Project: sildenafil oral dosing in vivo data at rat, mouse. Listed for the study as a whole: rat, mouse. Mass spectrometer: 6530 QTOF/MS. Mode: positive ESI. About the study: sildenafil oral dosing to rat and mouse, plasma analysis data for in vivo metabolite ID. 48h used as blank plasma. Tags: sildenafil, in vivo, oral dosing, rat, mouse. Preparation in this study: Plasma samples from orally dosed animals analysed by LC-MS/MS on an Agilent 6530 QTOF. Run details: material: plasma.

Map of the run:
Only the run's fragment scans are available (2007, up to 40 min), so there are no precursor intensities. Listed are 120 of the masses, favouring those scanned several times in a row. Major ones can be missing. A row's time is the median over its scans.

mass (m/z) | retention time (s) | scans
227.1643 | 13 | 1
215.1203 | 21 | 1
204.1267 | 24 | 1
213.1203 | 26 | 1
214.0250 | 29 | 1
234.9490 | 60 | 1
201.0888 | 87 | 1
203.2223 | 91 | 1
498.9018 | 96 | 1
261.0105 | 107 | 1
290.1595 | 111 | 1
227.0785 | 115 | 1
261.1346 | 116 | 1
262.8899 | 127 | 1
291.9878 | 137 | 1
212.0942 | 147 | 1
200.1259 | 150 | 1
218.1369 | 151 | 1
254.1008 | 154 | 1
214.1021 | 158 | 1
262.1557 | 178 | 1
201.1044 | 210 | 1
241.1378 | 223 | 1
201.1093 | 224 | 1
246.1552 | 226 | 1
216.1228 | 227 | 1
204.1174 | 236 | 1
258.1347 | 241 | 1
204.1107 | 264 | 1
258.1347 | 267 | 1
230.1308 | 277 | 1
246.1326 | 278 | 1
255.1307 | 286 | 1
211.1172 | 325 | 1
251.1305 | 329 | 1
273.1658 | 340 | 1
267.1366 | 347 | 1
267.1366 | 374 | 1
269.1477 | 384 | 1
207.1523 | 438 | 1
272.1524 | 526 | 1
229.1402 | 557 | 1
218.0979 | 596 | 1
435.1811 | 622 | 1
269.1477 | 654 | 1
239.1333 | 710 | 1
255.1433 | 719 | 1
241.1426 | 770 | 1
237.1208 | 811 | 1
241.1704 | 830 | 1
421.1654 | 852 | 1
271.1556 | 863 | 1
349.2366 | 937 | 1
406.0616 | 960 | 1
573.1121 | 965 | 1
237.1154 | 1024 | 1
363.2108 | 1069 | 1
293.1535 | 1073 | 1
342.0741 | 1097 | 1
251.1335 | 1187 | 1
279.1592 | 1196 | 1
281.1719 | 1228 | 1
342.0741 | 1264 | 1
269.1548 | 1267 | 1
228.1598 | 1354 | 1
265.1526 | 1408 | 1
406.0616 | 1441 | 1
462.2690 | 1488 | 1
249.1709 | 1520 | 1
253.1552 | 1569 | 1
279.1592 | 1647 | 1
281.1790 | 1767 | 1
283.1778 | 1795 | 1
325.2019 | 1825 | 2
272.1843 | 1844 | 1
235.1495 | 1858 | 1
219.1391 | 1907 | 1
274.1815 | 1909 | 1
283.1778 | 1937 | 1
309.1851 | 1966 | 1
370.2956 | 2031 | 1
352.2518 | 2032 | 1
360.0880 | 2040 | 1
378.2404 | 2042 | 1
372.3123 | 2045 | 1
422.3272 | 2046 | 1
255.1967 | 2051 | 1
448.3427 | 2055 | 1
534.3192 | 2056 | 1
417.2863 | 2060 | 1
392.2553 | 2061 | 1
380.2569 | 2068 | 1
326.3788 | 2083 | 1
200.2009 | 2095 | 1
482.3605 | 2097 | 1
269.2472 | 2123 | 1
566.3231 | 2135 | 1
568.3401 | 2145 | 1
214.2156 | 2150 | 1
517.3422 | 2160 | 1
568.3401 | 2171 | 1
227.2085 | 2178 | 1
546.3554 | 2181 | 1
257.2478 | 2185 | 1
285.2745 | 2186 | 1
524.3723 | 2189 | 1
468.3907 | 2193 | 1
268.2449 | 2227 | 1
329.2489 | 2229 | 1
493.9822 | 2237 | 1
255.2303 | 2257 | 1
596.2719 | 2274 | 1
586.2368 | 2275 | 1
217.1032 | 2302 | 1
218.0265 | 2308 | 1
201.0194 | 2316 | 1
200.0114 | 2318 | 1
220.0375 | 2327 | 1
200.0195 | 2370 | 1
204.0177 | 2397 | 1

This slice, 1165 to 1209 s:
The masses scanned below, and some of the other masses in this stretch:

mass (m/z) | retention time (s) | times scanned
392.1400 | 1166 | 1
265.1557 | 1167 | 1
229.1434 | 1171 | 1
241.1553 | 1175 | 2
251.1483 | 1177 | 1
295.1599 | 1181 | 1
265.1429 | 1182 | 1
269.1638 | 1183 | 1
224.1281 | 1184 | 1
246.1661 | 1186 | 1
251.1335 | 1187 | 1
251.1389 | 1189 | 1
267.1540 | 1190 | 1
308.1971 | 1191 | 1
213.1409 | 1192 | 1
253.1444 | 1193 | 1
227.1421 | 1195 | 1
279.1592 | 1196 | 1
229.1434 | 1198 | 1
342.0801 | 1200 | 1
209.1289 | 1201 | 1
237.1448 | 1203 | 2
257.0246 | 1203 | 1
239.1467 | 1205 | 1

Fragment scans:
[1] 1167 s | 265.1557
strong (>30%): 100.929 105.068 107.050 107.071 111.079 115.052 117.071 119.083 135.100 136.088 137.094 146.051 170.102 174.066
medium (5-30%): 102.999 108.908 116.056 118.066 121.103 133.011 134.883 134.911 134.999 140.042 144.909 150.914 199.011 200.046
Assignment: Fragments with one fitting formula: 118.066 C8H8N+, 117.071 C9H9+, 107.050 C7H7O+.

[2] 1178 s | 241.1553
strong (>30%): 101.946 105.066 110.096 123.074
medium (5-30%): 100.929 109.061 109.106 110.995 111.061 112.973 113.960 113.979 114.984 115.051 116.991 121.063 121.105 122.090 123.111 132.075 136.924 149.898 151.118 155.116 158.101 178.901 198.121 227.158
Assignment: Best ion formula, uncertain: C12H21N2O3+. This scan alone may not settle the call. Much of the strong signal is not assigned to this ion.

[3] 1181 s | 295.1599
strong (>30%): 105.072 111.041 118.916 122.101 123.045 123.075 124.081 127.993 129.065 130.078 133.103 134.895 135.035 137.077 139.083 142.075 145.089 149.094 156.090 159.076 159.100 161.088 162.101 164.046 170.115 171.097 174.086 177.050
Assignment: Fragments with one fitting formula: 159.076 C6H11N2O3+, 129.065 C5H9N2O2+.

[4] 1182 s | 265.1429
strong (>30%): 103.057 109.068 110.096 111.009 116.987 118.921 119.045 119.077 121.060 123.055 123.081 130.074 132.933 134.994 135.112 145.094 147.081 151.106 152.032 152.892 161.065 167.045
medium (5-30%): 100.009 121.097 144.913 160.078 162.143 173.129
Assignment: Best ion formula, uncertain: C15H21O4+. Much of the strong signal is not assigned to this ion.

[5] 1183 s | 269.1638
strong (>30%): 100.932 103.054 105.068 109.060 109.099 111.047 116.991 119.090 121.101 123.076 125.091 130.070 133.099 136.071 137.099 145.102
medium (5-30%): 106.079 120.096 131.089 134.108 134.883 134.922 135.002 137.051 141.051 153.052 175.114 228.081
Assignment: Fragments with one fitting formula: 121.101 C9H13+, 103.054 C8H7+.

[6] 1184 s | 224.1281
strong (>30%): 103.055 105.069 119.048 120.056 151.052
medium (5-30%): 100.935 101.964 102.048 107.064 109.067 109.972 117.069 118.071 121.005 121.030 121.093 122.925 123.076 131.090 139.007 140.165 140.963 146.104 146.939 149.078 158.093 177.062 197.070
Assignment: The ion is C12H18NO3+. Confidence 0.92.
Peak formulas, by exact mass: m/z 120.056 C8H8O+•; m/z 119.048 C8H7O+; m/z 105.069 C8H9+; m/z 103.055 C8H7+

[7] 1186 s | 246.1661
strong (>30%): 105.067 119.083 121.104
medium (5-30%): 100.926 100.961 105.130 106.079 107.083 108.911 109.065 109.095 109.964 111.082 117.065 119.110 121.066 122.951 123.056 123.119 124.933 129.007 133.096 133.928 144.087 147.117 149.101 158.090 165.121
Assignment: Unassigned.

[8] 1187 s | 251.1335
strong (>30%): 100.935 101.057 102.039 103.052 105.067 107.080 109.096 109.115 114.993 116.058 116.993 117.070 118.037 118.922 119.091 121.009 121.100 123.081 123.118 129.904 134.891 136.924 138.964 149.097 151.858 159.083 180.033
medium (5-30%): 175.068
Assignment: Mass differences fit C5H8O4 to 119.091.

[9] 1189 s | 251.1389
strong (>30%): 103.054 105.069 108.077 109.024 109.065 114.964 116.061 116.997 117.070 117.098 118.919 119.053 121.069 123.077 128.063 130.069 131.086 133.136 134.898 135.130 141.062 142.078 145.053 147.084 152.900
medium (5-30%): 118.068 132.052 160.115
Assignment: Ion C13H19N2O3+, likely [M+H]+ of C13H18N2O3; structure open. Much of the strong signal is not assigned to this ion.

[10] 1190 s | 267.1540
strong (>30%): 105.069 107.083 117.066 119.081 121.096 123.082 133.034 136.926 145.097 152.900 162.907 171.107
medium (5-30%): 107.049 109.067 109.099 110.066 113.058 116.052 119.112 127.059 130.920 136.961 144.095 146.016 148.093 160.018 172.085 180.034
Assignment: Mass differences fit C6H10O4 to 121.096. Fragments with one fitting formula: 145.097 C6H13N2O2+, 119.081 C4H11N2O2+, 117.066 C4H9N2O2+, 107.049 C7H7O+.

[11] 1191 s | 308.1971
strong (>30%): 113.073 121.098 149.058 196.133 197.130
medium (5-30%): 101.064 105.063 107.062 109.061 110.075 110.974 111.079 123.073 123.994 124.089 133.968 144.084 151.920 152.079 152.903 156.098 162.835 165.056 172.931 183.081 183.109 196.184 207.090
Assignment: Best ion formula, uncertain: C16H26N3O3+.

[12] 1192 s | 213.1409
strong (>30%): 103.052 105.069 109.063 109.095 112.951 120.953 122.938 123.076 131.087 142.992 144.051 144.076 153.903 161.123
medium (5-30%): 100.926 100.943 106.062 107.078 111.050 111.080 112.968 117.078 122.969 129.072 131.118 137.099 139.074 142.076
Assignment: No annotation.

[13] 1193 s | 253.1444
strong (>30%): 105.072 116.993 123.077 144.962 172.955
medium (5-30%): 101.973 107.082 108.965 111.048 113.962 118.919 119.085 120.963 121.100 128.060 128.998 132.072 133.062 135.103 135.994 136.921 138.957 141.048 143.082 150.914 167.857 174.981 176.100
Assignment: Fragments with one fitting formula: 119.085 C9H11+.

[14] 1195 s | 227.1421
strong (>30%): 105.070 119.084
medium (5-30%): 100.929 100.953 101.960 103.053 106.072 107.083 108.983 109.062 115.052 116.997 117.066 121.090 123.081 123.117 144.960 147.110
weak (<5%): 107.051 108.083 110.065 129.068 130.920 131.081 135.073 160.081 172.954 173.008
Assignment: Fragments with one fitting formula: 123.117 C9H15+, 105.070 C8H9+.

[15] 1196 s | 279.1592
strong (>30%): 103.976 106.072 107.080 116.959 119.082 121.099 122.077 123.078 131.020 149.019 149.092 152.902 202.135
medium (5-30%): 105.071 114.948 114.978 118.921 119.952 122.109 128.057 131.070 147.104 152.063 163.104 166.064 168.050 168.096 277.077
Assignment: Best ion formula, uncertain: C16H23O4+. Much of the strong signal is not assigned to this ion.

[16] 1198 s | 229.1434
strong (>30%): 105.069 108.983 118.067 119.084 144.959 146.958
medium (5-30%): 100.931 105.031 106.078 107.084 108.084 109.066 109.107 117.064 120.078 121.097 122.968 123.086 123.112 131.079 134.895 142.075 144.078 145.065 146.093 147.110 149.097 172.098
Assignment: Best ion formula, uncertain: C12H21O4+. Much of the strong signal is not assigned to this ion.

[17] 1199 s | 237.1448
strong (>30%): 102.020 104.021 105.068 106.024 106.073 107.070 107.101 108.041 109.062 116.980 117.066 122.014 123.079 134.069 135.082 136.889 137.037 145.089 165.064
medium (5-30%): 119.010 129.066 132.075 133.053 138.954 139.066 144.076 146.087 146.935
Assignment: Fragments with one fitting formula: 117.066 C4H9N2O2+, 107.070 C4H11O3+.

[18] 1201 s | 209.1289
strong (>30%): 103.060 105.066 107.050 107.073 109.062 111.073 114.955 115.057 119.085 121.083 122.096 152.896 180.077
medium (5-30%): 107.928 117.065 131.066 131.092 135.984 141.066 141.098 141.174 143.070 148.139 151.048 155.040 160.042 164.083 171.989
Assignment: Best ion formula, uncertain: C11H17N2O2+. Much of the strong signal is not assigned to this ion.

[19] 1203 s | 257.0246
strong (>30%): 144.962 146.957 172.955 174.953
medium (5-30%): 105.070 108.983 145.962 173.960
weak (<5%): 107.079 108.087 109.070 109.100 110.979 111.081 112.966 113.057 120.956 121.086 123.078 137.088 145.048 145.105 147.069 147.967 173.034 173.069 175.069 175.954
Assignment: Likely inorganic or metal-containing ion. Confidence 0.80.

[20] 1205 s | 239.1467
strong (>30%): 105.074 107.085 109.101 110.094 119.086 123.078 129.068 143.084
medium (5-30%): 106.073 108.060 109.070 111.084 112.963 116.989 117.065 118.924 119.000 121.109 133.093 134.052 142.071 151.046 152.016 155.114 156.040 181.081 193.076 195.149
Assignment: Fragments with one fitting formula: 119.086 C9H11+, 117.065 C4H9N2O2+, 109.101 C8H13+.

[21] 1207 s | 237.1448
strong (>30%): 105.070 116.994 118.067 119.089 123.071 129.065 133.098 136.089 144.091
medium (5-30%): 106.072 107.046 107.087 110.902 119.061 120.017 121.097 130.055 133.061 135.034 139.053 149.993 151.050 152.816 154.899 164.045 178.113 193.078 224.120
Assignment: Fragments with one fitting formula: 121.097 C4H13N2O2+.

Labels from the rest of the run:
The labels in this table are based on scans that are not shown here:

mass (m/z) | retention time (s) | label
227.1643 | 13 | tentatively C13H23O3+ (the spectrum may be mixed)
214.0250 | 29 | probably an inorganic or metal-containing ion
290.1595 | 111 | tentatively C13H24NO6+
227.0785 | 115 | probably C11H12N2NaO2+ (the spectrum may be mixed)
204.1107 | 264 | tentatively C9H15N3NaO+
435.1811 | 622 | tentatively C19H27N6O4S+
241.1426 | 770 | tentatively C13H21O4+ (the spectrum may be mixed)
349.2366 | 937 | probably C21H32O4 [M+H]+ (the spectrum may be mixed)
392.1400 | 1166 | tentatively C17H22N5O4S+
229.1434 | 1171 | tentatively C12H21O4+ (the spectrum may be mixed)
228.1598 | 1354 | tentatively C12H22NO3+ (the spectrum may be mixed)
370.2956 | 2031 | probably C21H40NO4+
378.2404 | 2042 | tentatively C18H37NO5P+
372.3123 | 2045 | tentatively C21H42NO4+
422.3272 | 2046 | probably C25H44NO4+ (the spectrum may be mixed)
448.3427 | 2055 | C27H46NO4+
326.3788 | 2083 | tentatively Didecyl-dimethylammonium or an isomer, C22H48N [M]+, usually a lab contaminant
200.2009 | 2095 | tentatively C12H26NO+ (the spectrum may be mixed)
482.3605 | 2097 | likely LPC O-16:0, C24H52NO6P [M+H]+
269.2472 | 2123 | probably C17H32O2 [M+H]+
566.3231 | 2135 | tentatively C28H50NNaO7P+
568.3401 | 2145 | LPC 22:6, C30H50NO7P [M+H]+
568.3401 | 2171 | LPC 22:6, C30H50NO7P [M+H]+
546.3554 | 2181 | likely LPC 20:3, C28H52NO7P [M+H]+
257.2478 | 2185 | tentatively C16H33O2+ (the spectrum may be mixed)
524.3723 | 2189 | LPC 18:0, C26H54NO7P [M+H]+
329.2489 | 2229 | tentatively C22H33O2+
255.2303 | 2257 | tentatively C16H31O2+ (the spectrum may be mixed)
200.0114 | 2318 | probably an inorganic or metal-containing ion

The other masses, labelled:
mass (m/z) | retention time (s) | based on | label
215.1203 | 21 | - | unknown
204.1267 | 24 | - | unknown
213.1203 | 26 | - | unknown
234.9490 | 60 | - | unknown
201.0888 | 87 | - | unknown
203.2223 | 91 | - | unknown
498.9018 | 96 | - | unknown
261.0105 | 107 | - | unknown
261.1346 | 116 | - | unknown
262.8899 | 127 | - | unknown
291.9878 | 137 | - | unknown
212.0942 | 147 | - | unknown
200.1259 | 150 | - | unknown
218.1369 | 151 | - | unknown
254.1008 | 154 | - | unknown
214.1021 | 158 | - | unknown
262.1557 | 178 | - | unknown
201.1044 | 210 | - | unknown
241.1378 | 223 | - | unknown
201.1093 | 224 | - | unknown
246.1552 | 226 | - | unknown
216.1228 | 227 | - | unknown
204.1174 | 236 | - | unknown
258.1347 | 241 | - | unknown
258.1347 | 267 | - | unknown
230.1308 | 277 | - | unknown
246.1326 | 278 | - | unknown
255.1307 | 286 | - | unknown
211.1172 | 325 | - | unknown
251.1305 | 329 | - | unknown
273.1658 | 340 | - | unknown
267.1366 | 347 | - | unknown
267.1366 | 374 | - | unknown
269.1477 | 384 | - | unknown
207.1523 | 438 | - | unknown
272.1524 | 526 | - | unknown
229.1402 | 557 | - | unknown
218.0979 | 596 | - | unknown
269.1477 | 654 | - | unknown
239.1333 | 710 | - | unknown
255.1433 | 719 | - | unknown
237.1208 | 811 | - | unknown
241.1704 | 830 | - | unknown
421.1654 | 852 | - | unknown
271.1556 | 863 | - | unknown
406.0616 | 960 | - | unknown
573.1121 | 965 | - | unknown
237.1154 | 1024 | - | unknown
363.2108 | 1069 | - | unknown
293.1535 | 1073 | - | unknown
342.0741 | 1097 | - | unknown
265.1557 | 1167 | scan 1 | unknown
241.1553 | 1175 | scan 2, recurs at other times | tentatively C12H21N2O3+ (the spectrum may be mixed) (perhaps background, or a peak's tail)
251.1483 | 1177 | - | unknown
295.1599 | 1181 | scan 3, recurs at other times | unknown (perhaps background, or a peak's tail)
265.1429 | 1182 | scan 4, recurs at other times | tentatively C15H21O4+ (the spectrum may be mixed) (perhaps background, or a peak's tail)
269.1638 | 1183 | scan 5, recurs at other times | unknown (perhaps background, or a peak's tail)
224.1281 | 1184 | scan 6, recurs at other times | C12H18NO3+ (perhaps background, or a peak's tail)
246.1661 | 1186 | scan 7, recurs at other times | unknown (perhaps background, or a peak's tail)
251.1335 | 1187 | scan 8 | unknown
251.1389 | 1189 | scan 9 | probably C13H18N2O3 [M+H]+ (the spectrum may be mixed)
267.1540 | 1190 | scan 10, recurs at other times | unknown (perhaps background, or a peak's tail)
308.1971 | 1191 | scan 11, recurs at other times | tentatively C16H26N3O3+ (perhaps background, or a peak's tail)
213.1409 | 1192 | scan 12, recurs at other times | unknown (perhaps background, or a peak's tail)
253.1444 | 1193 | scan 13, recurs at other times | unknown (perhaps background, or a peak's tail)
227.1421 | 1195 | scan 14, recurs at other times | unknown (perhaps background, or a peak's tail)
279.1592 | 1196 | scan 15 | tentatively C16H23O4+ (the spectrum may be mixed)
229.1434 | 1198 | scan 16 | tentatively C12H21O4+ (the spectrum may be mixed)
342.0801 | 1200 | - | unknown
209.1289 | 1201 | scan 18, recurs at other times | tentatively C11H17N2O2+ (the spectrum may be mixed) (perhaps background, or a peak's tail)
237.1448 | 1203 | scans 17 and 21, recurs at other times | unknown (perhaps background, or a peak's tail)
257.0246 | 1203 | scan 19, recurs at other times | probably an inorganic or metal-containing ion (perhaps background, or a peak's tail)
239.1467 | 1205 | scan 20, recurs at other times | unknown (perhaps background, or a peak's tail)
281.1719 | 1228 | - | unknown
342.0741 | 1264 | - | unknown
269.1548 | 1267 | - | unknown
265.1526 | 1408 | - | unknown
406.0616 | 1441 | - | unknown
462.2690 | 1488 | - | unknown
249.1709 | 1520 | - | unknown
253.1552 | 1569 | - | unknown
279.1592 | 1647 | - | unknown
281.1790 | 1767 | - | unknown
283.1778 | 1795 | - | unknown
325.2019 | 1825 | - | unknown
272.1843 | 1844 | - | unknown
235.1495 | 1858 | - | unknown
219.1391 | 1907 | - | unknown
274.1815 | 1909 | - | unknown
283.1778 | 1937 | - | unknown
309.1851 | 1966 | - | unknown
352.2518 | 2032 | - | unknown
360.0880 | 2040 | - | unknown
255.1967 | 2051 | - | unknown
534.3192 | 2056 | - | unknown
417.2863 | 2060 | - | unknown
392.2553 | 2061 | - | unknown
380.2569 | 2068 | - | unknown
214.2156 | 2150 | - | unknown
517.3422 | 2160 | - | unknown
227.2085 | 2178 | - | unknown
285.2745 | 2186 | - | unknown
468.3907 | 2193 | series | likely an ethoxylated polymer, in a series 44.026 Da apart in neutral mass
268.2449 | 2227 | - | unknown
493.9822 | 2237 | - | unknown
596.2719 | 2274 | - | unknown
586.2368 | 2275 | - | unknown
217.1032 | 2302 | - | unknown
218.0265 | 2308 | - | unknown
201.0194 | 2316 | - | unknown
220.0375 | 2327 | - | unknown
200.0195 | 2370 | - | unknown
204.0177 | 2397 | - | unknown